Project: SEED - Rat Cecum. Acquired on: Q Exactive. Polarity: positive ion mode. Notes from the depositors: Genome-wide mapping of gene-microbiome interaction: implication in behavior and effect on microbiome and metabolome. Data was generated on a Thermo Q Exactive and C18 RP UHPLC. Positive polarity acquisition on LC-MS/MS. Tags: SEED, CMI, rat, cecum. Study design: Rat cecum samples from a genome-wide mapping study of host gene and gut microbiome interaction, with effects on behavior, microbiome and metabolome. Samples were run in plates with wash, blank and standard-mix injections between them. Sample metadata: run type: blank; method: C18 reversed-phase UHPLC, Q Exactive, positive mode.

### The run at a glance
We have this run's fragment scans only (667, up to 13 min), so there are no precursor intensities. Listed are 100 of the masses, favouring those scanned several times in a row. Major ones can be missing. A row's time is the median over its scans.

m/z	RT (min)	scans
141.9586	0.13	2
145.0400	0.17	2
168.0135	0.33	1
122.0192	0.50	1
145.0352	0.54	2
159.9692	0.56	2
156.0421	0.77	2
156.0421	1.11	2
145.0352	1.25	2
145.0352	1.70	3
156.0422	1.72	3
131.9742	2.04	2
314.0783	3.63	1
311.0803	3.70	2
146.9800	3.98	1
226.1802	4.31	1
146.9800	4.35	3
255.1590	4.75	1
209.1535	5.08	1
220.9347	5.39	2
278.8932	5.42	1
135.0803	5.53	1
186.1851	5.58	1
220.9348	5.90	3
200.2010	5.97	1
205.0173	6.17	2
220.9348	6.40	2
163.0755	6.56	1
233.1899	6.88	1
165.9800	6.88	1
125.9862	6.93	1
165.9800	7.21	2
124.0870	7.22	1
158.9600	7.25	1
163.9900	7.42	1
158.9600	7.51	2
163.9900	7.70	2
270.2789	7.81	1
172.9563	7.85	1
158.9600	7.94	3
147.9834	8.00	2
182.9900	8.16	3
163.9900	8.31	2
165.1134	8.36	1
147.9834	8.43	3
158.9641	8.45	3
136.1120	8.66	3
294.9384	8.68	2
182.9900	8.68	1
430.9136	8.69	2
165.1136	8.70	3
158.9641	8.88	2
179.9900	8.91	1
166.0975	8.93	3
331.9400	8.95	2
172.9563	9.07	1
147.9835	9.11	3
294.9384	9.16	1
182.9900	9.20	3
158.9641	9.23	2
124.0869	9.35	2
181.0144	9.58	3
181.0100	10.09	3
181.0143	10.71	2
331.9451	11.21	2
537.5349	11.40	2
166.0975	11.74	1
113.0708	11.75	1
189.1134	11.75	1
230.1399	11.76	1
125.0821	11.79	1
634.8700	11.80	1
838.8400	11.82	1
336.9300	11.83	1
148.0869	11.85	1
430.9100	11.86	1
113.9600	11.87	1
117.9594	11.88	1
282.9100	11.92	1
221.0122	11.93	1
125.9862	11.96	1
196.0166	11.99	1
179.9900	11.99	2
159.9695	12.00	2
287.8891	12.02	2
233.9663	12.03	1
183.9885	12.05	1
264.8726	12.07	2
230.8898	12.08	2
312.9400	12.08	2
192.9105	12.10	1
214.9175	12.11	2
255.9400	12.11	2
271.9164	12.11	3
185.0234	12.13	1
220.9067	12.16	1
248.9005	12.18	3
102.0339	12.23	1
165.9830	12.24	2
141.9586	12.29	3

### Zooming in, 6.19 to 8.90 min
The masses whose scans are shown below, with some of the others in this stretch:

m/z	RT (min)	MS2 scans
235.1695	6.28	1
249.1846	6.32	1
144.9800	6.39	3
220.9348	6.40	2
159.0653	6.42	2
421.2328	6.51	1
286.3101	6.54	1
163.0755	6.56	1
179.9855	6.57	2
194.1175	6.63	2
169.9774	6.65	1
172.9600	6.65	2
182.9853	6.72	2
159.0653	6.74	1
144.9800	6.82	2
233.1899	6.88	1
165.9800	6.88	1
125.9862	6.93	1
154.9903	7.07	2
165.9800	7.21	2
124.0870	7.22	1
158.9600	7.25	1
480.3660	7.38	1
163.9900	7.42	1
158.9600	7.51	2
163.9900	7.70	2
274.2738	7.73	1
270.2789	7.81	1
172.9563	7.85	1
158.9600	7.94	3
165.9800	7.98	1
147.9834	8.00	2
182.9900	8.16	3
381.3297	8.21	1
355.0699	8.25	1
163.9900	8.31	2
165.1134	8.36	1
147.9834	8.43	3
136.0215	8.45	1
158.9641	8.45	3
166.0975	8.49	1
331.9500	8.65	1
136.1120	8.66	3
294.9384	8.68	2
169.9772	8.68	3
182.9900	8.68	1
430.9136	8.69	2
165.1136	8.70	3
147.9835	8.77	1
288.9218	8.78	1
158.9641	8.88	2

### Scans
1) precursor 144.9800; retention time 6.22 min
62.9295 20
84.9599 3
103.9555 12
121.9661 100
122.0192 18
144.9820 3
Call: Likely inorganic or metal-containing ion. (p = 0.80)

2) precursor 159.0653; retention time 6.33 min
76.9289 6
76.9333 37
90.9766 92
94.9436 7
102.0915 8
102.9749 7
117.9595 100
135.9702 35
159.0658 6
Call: Likely inorganic or metal-containing ion. (p = 0.80)

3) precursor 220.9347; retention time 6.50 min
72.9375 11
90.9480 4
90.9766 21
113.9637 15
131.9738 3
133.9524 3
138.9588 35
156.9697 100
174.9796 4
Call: Likely inorganic or metal-containing ion. (p = 0.80)

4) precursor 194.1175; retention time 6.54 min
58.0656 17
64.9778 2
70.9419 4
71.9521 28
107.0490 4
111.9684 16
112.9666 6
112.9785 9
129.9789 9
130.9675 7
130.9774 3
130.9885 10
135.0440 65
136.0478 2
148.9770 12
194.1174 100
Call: Neutral losses: C3H9N to 135.0440. C11H16NO2+; most likely C11H16NO2 as [M]+. No structure assigned.

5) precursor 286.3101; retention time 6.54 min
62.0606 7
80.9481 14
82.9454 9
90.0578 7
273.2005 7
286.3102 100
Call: Ion formula probably C18H40NO+.

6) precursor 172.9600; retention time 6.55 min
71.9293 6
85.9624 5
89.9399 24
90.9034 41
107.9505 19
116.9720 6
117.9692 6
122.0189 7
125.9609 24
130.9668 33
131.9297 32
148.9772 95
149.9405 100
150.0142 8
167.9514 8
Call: Likely inorganic or metal-containing ion. (p = 0.80)

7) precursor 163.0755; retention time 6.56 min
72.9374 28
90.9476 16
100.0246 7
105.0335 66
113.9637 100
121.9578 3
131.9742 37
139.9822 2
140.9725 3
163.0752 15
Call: Ion formula C10H11O2+; adduct and structure open. Much of the strong signal is not assigned to this ion.

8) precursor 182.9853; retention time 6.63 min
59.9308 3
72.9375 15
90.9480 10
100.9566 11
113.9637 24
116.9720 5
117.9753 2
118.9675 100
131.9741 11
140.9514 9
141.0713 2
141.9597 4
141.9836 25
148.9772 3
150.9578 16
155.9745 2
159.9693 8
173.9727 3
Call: Likely inorganic or metal-containing ion. (p = 0.80)

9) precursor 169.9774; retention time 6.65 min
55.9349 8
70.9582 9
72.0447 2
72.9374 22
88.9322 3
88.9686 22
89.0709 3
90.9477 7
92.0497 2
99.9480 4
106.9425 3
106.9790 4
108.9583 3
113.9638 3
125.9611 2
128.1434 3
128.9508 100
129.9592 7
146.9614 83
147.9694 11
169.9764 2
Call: Likely inorganic or metal-containing ion. (p = 0.80)

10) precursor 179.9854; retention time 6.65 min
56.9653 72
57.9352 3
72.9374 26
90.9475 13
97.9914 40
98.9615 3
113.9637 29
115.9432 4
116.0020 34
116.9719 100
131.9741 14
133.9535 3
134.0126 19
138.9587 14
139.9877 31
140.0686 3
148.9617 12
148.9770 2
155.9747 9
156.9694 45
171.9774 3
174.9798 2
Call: Likely inorganic or metal-containing ion. (p = 0.80)

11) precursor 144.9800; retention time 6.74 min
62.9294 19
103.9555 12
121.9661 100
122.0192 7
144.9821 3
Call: Likely inorganic or metal-containing ion. (p = 0.80)

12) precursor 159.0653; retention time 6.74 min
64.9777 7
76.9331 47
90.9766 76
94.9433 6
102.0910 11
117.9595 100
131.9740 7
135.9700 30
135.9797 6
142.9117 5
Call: Likely inorganic or metal-containing ion. (p = 0.80)

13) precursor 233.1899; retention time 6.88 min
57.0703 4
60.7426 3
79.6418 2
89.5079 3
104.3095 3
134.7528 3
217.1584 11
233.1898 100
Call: C16H25O+; most likely C16H24O as [M+H]+. No structure assigned. (p = 0.91).
Possible structures for C16H24O [M+H]+ (probability):
  1-(3,5-ditert-butylphenyl)ethanone, CC(=O)c1cc(C(C)(C)C)cc(C(C)(C)C)c1 0.10
  2,6-ditert-butyl-4-ethenylphenol, C=Cc1cc(C(C)(C)C)c(O)c(C(C)(C)C)c1 0.10
  other 0.80

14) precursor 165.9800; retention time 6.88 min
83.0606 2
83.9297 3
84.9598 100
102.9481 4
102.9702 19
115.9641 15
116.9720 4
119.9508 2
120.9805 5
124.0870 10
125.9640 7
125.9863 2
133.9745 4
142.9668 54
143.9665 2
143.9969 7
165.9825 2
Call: Likely inorganic or metal-containing ion. (p = 0.80)

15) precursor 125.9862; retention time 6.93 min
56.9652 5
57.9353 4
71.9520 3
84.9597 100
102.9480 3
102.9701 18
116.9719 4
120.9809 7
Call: Likely inorganic or metal-containing ion. (p = 0.80)

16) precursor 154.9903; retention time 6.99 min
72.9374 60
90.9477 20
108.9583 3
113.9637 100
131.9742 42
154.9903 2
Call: Likely inorganic or metal-containing ion. (p = 0.80)

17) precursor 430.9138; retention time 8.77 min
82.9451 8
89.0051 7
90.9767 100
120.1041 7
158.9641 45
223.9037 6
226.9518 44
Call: Likely salt cluster ion. (p = 0.84)

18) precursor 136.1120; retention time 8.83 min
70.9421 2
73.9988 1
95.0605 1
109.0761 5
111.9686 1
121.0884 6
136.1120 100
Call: Ion formula C9H14N+; adduct and structure open.

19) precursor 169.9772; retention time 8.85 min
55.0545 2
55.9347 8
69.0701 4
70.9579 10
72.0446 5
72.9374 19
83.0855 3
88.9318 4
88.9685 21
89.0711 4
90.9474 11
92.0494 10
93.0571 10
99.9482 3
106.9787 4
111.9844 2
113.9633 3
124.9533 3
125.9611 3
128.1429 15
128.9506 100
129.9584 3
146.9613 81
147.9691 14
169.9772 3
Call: Likely inorganic or metal-containing ion. (p = 0.80)

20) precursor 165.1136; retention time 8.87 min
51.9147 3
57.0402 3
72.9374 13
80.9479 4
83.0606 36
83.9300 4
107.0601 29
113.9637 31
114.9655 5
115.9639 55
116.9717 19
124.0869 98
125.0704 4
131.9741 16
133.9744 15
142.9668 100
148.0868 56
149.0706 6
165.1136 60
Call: Neutral losses: NH3 to 148.0868. Ion formula probably C8H13N4+.

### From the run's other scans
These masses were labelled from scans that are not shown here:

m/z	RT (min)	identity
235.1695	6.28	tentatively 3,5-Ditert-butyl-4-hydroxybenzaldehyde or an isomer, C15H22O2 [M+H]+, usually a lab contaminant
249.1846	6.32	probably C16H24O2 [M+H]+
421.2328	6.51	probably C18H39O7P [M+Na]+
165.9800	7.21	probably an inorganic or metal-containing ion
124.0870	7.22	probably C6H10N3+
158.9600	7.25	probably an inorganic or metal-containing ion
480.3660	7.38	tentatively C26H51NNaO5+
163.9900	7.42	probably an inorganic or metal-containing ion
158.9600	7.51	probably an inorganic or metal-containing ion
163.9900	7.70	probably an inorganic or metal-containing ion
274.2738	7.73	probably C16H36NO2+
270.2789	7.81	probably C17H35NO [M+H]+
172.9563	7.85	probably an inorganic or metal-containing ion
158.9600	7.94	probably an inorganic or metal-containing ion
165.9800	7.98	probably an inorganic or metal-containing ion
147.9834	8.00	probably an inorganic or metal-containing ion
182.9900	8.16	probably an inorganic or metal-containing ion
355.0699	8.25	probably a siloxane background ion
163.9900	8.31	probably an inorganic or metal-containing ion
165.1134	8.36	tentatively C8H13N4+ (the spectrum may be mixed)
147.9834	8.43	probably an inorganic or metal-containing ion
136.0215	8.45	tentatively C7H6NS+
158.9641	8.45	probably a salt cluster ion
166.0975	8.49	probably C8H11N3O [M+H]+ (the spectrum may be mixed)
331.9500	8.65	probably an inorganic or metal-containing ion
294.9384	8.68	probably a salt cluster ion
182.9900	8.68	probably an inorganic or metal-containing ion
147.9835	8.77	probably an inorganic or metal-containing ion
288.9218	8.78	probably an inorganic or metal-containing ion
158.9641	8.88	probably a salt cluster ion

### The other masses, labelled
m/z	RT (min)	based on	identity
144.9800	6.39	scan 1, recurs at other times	probably an inorganic or metal-containing ion (perhaps background, or a peak's tail)
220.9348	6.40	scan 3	probably an inorganic or metal-containing ion
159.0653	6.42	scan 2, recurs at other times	probably an inorganic or metal-containing ion (perhaps background, or a peak's tail)
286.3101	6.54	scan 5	tentatively C18H40NO+
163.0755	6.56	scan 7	probably C10H11O2+ (the spectrum may be mixed)
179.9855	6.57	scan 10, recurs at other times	probably an inorganic or metal-containing ion (perhaps background, or a peak's tail)
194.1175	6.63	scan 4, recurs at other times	probably C11H16NO2 [M]+ (perhaps background, or a peak's tail)
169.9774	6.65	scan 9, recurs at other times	probably an inorganic or metal-containing ion (perhaps background, or a peak's tail)
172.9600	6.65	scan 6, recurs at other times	probably an inorganic or metal-containing ion (perhaps background, or a peak's tail)
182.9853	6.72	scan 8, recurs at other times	probably an inorganic or metal-containing ion (perhaps background, or a peak's tail)
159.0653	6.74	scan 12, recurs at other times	probably an inorganic or metal-containing ion (perhaps background, or a peak's tail)
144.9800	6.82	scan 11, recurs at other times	probably an inorganic or metal-containing ion (perhaps background, or a peak's tail)
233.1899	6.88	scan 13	probably C16H24O [M+H]+
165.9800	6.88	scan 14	probably an inorganic or metal-containing ion
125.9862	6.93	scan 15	probably an inorganic or metal-containing ion
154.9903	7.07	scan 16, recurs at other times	probably an inorganic or metal-containing ion (perhaps background, or a peak's tail)
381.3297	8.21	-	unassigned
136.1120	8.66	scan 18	probably C9H14N+
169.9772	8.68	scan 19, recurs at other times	probably an inorganic or metal-containing ion (perhaps background, or a peak's tail)
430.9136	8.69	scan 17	probably a salt cluster ion
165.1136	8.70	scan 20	tentatively C8H13N4+